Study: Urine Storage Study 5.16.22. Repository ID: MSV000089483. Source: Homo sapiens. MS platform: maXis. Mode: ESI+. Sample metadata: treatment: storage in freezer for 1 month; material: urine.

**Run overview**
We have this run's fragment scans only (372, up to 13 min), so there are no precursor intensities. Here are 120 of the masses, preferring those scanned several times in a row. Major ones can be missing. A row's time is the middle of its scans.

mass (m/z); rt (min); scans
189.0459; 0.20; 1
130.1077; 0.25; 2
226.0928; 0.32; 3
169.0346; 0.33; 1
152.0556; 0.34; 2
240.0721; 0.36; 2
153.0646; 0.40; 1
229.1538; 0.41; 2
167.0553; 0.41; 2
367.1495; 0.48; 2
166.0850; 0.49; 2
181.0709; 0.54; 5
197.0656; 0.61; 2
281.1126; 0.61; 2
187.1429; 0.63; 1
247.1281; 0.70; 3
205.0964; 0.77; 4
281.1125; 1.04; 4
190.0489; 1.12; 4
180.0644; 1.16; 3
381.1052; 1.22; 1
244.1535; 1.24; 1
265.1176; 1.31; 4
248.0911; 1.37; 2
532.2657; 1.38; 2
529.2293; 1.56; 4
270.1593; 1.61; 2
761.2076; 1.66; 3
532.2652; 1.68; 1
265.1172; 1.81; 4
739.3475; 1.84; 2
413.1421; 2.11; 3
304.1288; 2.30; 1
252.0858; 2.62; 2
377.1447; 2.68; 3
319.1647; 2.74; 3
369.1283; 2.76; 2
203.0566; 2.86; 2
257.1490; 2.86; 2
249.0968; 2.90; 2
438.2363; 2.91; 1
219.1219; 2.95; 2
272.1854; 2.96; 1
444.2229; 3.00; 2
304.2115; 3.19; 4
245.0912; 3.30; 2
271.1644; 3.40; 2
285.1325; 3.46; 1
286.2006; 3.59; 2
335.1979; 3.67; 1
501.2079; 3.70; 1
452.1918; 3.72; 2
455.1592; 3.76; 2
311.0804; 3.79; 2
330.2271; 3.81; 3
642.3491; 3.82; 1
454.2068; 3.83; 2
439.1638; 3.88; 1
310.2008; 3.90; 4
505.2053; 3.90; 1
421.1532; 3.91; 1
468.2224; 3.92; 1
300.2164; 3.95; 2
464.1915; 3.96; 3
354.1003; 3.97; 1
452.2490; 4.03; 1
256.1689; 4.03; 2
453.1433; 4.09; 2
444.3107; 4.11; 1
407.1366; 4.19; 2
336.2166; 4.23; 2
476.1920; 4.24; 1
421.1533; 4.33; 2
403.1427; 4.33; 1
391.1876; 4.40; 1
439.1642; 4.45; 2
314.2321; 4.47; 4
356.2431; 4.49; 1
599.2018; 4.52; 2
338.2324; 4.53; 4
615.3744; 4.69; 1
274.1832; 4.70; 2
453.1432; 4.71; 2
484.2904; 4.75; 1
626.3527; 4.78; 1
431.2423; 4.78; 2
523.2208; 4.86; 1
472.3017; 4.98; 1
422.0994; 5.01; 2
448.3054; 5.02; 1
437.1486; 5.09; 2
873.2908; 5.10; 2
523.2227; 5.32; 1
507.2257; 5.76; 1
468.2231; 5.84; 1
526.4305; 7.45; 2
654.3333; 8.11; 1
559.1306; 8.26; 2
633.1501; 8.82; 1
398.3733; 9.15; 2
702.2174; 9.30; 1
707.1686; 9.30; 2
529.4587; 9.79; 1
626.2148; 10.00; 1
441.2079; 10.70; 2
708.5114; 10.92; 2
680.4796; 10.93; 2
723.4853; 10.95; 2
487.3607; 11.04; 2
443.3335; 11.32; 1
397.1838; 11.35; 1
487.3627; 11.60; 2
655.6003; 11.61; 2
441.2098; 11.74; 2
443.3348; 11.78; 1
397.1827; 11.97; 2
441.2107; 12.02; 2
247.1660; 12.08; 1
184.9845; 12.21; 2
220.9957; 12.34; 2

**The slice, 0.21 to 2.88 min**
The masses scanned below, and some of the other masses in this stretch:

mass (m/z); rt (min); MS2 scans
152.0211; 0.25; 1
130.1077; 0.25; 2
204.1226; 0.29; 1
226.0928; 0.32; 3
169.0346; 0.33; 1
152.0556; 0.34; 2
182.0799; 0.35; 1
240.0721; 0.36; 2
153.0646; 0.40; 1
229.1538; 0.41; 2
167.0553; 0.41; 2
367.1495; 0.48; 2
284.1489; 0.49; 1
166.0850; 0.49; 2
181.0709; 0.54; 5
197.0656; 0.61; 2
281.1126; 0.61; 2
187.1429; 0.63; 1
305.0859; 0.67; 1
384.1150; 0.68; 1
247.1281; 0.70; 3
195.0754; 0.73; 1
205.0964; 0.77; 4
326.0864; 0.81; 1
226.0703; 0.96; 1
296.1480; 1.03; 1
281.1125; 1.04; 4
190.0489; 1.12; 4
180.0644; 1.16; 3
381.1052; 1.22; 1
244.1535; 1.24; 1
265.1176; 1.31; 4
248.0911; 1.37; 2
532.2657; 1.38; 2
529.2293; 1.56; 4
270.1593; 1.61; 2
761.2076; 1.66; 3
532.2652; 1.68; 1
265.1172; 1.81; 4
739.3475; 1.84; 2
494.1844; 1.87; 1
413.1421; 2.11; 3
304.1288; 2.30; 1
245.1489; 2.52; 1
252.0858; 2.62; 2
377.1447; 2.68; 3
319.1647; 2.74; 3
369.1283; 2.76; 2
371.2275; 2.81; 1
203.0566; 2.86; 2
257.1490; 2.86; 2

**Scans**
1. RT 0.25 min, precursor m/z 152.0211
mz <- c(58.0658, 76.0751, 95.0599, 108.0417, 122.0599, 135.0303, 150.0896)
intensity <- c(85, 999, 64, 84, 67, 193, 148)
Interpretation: No confident formula. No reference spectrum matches.

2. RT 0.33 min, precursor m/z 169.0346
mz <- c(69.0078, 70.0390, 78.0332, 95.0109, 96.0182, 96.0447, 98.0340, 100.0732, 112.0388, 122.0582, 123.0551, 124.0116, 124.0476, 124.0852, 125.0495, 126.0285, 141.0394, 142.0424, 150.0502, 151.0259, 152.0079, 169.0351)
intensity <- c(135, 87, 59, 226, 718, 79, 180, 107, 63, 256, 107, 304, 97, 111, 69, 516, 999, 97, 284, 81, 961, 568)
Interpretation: [M+H]+ of C5H4N4O3, probably Uric acid, O=c1[nH]c(=O)c2[nH]c(O)nc2[nH]1. Class: Imidazopyrimidines.
Peaks: 169.0351 = precursor | 141.0394 = C4H5N4O2+ | 126.0285 = C4H4N3O2+ | 98.0340 = C3H4N3O+ | 96.0182 = C3H2N3O+ | 95.0109 = C3HN3O+• | 69.0078 = C2HN2O+
Ranked candidates for C5H4N4O3 [M+H]+: Uric acid, O=c1[nH]c(=O)c2[nH]c(O)nc2[nH]1 82% | 2,4-dihydro-1H-pyrazolo[4,3-d]pyrimidine-3,5,7-trione, O=c1[nH]c(=O)c2[nH][nH]c(=O)c2[nH]1 4% | other 14%

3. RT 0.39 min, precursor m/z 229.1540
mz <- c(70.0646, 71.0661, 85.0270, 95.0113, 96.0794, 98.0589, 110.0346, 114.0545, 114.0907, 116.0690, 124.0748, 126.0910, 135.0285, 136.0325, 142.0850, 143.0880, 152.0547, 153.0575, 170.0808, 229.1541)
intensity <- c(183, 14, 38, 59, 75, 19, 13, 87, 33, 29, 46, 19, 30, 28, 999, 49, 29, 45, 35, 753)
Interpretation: [M]+ of C11H21N2O3; best candidate, uncertain: Tmap, CC(C(=O)N1CCCC1C(=O)[O-])[N+](C)(C)C.
Peaks: 229.1541 = precursor | 142.0850 = C7H12NO2+ | 124.0748 = C7H10NO+ | 114.0545 = C5H8NO2+ | 96.0794 = C6H10N+ | 95.0113 = C5H3O2+ | 70.0646 = C4H8N+
Ranked candidates: Tmap, CC(C(=O)N1CCCC1C(=O)[O-])[N+](C)(C)C as [M]+ 67% | C[N+](C)(C)CCC(=O)N1CCCC1C(=O)O as [M]+ (in silico) 3% | other 30%

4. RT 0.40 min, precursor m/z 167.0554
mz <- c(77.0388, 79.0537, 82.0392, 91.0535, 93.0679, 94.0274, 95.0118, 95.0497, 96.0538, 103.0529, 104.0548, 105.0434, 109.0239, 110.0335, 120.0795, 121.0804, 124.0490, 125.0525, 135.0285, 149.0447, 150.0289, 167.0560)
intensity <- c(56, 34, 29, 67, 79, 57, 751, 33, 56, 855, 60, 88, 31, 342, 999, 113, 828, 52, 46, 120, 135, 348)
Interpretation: Ion C6H7N4O2+, likely [M+H]+ of C6H6N4O2; structure open. Class: Imidazopyrimidines.
Peaks: 167.0560 = precursor | 150.0289 = C6H4N3O2+ | 149.0447 = C6H5N4O+ | 135.0285 = C5H3N4O+ | 124.0490 = C5H6N3O+ | 110.0335 = C4H4N3O+ | 94.0274 = C5H4NO+
Ranked candidates for C6H6N4O2 [M+H]+: 3-Methylxanthine, Cn1c(=O)[nH]c(=O)c2[nH]cnc21 17% | 7-methylxanthine, Cn1cnc2nc(O)nc(O)c21 9% | 1-Methylxanthine, Cn1c(=O)[nH]c2nc[nH]c2c1=O 7% | 2-methoxy-1,7-dihydropurin-6-one, COc1nc2nc[nH]c2c(=O)[nH]1 3% | other 64%

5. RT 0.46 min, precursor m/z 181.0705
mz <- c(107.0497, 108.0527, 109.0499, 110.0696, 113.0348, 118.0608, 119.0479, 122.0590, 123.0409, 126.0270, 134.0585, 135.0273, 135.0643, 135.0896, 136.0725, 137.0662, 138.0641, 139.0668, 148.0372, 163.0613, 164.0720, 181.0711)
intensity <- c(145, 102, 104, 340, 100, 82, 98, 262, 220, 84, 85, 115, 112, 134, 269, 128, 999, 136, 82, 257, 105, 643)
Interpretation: [M+H]+ of C7H8N4O2; best candidate, uncertain: Theobromine, Cn1cnc2c1c(=O)[nH]c(=O)n2C. A better scan would help confirm this.
Peaks: 181.0711 = precursor | 138.0641 = C6H8N3O+ | 136.0725 = C6H8N4+• | 123.0409 = C5H5N3O+• | 110.0696 = C5H8N3+ | 109.0499 = C4H5N4+
Ranked candidates for C7H8N4O2 [M+H]+: Theobromine, Cn1cnc2c1c(=O)[nH]c(=O)n2C 52% | other 48%

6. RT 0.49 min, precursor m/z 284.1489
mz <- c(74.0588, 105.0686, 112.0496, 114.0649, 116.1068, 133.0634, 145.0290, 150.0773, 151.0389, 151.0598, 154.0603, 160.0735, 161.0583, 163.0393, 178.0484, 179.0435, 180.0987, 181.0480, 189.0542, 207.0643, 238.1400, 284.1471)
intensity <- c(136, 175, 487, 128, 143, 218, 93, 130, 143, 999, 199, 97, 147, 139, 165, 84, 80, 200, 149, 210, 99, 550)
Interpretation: Fragments with one fitting formula: 112.0496 C4H6N3O+, 105.0686 C8H9+, 74.0588 C3H8NO+. No confident formula. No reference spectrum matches.

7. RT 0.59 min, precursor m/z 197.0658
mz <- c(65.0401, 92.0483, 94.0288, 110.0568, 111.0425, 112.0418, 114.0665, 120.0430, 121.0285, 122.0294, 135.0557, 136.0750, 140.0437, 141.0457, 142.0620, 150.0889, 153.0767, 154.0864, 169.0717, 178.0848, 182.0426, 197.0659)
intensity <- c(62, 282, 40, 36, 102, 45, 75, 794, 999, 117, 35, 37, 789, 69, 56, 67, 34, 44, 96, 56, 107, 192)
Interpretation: Ion formula probably C7H9N4O3+. A better scan would help confirm this.

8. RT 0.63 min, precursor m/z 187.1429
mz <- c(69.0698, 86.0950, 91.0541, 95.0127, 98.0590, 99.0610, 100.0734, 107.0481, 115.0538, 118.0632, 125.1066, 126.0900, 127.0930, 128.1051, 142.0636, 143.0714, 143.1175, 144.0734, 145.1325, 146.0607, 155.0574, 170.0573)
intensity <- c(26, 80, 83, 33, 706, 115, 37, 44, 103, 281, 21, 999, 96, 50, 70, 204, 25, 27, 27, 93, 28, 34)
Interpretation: Fragments with one fitting formula: 86.0950 C5H12N+. Ranked ion formulas (unconfirmed): C9H19N2O2+ 0.08. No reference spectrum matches.

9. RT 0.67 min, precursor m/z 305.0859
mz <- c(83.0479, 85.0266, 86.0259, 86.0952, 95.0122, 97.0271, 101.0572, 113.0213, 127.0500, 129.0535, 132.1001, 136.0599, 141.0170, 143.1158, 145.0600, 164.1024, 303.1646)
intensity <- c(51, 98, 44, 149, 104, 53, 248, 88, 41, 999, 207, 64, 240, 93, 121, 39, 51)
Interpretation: Losses from the precursor: C6H8O6 to 129.0535. Fragments with one fitting formula: 145.0600 C5H9N2O3+, 129.0535 C6H9O3+, 95.0122 C5H3O2+, 86.0952 C5H12N+. No confident formula. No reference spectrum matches.

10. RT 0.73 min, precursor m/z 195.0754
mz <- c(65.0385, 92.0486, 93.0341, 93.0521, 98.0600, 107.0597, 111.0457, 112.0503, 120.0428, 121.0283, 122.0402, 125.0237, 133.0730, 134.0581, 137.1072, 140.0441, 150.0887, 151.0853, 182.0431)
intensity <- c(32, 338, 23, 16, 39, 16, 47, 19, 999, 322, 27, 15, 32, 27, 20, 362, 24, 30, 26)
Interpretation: [M+H]+ of C9H10N2O3, probably 4-Aminohippuric acid, Nc1ccc(C(=O)NCC(=O)O)cc1. Class: Benzene and substituted derivatives.
Peaks: 121.0283 = C7H5O2+ | 120.0428 = C7H6NO+ from *C(=O)c1ccc(N)cc1 | 92.0486 = C6H6N+ from *c1ccc(N)cc1
Ranked candidates for C9H10N2O3 [M+H]+: 4-Aminohippuric acid, Nc1ccc(C(=O)NCC(=O)O)cc1 79% | other 21%

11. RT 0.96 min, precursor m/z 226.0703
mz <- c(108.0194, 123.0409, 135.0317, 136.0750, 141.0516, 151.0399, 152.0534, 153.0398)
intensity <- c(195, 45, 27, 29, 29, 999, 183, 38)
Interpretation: The ion is C10H12NO5+.

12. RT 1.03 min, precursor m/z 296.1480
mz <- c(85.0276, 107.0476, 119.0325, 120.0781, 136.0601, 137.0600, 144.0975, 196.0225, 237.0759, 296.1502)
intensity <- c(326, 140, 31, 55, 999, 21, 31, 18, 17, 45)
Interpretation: Ranked ion formulas (unconfirmed): C15H22NO5+ 0.83. Assuming C15H22NO5+: fragments: 136.0601 C4H10NO4+, 107.0476 C7H7O+, 85.0276 C4H5O2+. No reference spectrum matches.

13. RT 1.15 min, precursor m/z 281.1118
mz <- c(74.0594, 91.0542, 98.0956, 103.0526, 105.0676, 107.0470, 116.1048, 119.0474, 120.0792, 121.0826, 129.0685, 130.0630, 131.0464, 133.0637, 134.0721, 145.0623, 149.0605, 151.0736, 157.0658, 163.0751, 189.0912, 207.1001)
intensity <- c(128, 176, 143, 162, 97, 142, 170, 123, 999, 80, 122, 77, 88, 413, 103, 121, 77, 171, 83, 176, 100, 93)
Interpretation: Ion C13H17N2O5+, likely [M+H]+ of C13H16N2O5; structure open. A better scan would help confirm this.
Peaks: 207.1001 = C12H15O3+ | 151.0736 = C9H11O2+ | 134.0721 = C9H10O+• | 133.0637 = C9H9O+ | 129.0685 = C10H9+ | 120.0792 = C8H10N+ | 119.0474 = C8H7O+ | 103.0526 = C8H7+ | 98.0956 = C6H12N+ | 91.0542 = C7H7+ | 74.0594 = C3H8NO+

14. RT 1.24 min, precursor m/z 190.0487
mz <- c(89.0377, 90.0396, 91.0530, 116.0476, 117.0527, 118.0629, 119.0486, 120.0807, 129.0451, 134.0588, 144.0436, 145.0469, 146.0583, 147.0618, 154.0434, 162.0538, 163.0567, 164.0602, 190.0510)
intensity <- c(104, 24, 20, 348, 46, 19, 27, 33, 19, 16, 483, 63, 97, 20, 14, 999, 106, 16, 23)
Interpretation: [M+H]+ of C10H7NO3, probably Kynurenic acid, O=C(O)c1cc(=O)c2ccccc2[nH]1. Class: Quinolines and derivatives.
Peaks: 162.0538 = C9H8NO2+ | 146.0583 = C9H8NO+ | 144.0436 = C9H6NO+ | 116.0476 = C8H6N+ | 89.0377 = C7H5+
Ranked candidates for C10H7NO3 [M+H]+: Kynurenic acid, O=C(O)c1cc(=O)c2ccccc2[nH]1 78% | 8-hydroxy-2-quinolinecarboxylic acid, O=C(O)c1ccc2cccc(O)c2n1 5% | other 17%

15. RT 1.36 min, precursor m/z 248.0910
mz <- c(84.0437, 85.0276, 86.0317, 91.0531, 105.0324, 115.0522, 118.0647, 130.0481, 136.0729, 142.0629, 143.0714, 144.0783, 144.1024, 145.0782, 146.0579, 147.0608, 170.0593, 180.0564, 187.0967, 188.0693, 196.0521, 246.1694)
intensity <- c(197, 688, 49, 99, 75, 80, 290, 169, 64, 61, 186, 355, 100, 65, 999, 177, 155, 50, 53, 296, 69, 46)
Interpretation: Ion formula probably C13H14NO4+.
Peaks: 188.0693 = C11H10NO2+ | 170.0593 = C11H8NO+ | 146.0579 = C9H8NO+ | 143.0714 = C10H9N+• | 130.0481 = C5H8NO3+ | 118.0647 = C8H8N+ | 105.0324 = C7H5O+ | 91.0531 = C7H7+ | 85.0276 = C4H5O2+ | 84.0437 = C4H6NO+

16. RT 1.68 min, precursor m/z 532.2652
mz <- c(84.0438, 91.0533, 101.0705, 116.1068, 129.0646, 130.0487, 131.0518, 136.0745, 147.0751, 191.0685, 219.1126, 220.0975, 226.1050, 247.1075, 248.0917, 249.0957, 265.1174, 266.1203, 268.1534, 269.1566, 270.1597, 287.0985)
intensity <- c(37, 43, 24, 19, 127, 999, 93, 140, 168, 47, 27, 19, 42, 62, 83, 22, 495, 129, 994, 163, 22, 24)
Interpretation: Fragments with one fitting formula: 147.0751 C5H11N2O3+, 136.0745 C8H10NO+, 130.0487 C5H8NO3+, 129.0646 C5H9N2O2+. No confident formula. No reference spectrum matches.

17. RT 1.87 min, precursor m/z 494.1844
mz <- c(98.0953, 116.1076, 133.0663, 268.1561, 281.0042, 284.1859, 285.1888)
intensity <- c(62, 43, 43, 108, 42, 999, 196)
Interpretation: Fragments with one fitting formula: 98.0953 C6H12N+. No confident formula. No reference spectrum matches.

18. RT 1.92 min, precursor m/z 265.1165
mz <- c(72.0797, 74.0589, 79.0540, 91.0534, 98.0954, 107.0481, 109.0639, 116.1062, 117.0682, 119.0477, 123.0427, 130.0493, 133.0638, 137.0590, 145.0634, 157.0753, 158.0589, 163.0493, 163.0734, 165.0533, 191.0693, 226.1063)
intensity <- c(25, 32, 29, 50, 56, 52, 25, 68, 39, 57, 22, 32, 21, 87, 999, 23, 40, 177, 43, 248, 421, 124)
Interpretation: Ion C13H17N2O4+, likely [M+H]+ of C13H16N2O4; structure open.
Peaks: 226.1063 = C11H16NO4+ | 191.0693 = C11H11O3+ | 165.0533 = C9H9O3+ | 163.0734 = C10H11O2+ | 163.0493 = C8H7N2O2+ | 158.0589 = C10H8NO+ | 145.0634 = C10H9O+ | 137.0590 = C8H9O2+ | 119.0477 = C8H7O+ | 107.0481 = C7H7O+ | 98.0954 = C6H12N+ | 91.0534 = C7H7+

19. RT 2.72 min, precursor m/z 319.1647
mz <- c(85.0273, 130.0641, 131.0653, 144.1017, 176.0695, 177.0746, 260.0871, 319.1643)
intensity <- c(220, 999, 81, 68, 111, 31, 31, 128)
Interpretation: [M+H]+ of C17H22N2O4; best candidate, uncertain: C[N+](C)(C)CC(CC(=O)[O-])OC(=O)Cc1c[nH]c2ccccc12.
Peaks: 319.1643 = precursor | 176.0695 = C10H10NO2+ | 144.1017 = C7H14NO2+ | 130.0641 = C9H8N+ | 85.0273 = C4H5O2+
Ranked candidates for C17H22N2O4 [M+H]+: C[N+](C)(C)CC(CC(=O)[O-])OC(=O)Cc1c[nH]c2ccccc12 64% | other 36%

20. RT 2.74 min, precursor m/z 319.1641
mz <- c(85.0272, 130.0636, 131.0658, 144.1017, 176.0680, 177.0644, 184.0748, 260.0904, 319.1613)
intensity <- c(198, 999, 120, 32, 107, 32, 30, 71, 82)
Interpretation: [M+H]+ of C17H22N2O4; best candidate, uncertain: C[N+](C)(C)CC(CC(=O)[O-])OC(=O)Cc1c[nH]c2ccccc12. Class: Indoles and derivatives.
Peaks: 319.1613 = precursor | 260.0904 = C14H14NO4+ | 130.0636 = C9H8N+ | 85.0272 = C4H5O2+
Ranked candidates for C17H22N2O4 [M+H]+: C[N+](C)(C)CC(CC(=O)[O-])OC(=O)Cc1c[nH]c2ccccc12 64% | other 36%

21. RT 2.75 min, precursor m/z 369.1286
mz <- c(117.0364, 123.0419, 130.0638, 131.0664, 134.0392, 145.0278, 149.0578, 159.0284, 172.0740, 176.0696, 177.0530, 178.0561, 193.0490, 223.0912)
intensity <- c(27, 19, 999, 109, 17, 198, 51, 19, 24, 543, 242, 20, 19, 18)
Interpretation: Ion C16H21N2O8+, likely [M+NH4]+ of C16H17NO8; structure open.
Peaks: 177.0530 = C10H9O3+ | 176.0696 = C10H10NO2+ | 149.0578 = C9H9O2+ | 145.0278 = C9H5O2+ | 130.0638 = C9H8N+
Ranked candidates for C16H17NO8 [M+NH4]+: Indolylacetylglucuronide, O=C(Cc1c[nH]c2ccccc12)OC1OC(C(=O)O)C(O)C(O)C1O 13% | O=C(O)Cc1cn(C2OC(C(=O)O)C(O)C(O)C2O)c2ccccc12 (in silico) 4% | other 83%

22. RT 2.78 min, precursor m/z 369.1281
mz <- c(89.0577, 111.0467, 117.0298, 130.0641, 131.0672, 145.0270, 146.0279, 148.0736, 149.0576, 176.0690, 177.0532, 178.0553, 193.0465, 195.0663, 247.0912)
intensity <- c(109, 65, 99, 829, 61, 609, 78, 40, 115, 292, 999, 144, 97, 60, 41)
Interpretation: Ion C16H21N2O8+, likely [M+NH4]+ of C16H17NO8; structure open.
Peaks: 247.0912 = C9H15N2O6+ | 177.0532 = C10H9O3+ | 176.0690 = C10H10NO2+ | 149.0576 = C9H9O2+ | 145.0270 = C9H5O2+ | 130.0641 = C9H8N+
Ranked candidates for C16H17NO8 [M+NH4]+: Indolylacetylglucuronide, O=C(Cc1c[nH]c2ccccc12)OC1OC(C(=O)O)C(O)C(O)C1O 13% | O=C(O)Cc1cn(C2OC(C(=O)O)C(O)C(O)C2O)c2ccccc12 (in silico) 4% | other 83%

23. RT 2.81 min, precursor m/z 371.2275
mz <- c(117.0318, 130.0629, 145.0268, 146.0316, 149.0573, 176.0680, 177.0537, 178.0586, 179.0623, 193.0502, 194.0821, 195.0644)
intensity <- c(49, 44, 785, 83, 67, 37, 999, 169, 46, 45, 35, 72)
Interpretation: Ion formula probably C16H35O9+. Another ion of the same compound would help confirm this.
Peaks: 195.0644 = C10H11O4+ | 177.0537 = C10H9O3+ | 145.0268 = C9H5O2+ | 117.0318 = C8H5O+

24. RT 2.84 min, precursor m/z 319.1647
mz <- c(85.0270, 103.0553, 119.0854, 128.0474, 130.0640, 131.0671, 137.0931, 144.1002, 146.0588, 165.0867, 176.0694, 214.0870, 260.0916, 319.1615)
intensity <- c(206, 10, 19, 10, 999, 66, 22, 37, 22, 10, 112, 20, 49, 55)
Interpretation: [M+H]+ of C17H22N2O4; best candidate, uncertain: C[N+](C)(C)CC(CC(=O)[O-])OC(=O)Cc1c[nH]c2ccccc12. Class: Indoles and derivatives.
Peaks: 319.1615 = precursor | 176.0694 = C10H10NO2+ | 130.0640 = C9H8N+ | 85.0270 = C4H5O2+
Ranked candidates for C17H22N2O4 [M+H]+: C[N+](C)(C)CC(CC(=O)[O-])OC(=O)Cc1c[nH]c2ccccc12 64% | other 36%

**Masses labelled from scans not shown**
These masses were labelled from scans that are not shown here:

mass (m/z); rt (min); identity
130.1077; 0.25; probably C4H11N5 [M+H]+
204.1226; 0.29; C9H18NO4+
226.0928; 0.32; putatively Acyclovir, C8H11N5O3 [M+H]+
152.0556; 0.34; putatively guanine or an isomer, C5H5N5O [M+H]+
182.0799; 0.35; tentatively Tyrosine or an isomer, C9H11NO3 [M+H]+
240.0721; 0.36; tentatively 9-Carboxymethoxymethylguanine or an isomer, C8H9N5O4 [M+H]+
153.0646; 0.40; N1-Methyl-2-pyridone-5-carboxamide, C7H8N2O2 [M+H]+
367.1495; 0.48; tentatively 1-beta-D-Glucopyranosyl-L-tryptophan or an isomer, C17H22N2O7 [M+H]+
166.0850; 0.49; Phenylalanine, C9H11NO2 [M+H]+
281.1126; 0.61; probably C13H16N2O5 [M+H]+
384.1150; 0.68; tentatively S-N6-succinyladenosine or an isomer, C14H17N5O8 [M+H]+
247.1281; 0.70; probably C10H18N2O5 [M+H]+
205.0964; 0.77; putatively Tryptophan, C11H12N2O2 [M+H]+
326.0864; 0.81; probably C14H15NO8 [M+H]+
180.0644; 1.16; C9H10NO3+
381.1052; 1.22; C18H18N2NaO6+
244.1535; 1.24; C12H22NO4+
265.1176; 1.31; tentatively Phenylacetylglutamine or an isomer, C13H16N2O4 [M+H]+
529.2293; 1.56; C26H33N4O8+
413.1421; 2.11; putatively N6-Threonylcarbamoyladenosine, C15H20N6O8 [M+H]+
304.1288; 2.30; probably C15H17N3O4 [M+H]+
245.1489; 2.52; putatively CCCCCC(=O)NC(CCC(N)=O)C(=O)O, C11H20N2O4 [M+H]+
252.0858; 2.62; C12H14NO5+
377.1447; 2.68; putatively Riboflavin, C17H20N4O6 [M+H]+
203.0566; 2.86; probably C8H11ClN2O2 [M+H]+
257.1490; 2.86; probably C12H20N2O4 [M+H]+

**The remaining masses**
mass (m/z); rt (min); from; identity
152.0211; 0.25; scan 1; unknown
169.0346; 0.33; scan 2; likely Uric acid, C5H4N4O3 [M+H]+
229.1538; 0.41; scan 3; tentatively Tmap, C11H21N2O3 [M]+
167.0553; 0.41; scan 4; probably C6H6N4O2 [M+H]+
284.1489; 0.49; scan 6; unknown
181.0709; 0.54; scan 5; tentatively Theobromine, C7H8N4O2 [M+H]+
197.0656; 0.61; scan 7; tentatively C7H9N4O3+
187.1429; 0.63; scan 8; unknown
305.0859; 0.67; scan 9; unknown
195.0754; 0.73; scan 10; likely 4-Aminohippuric acid, C9H10N2O3 [M+H]+
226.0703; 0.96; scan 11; probably C10H12NO5+
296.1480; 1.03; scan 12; unknown
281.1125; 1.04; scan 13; probably C13H16N2O5 [M+H]+
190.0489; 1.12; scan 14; likely Kynurenic acid, C10H7NO3 [M+H]+
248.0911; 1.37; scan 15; tentatively C13H14NO4+
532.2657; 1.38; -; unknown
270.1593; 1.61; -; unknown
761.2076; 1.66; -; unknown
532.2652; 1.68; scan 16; unknown
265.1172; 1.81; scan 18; probably C13H16N2O4 [M+H]+
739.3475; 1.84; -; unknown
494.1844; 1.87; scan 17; unknown
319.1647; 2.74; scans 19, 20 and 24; tentatively C[N+](C)(C)CC(CC(=O)[O-])OC(=O)Cc1c[nH]c2ccccc12, C17H22N2O4 [M+H]+
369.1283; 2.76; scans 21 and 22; probably C16H17NO8 [M+NH4]+
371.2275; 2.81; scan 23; tentatively C16H35O9+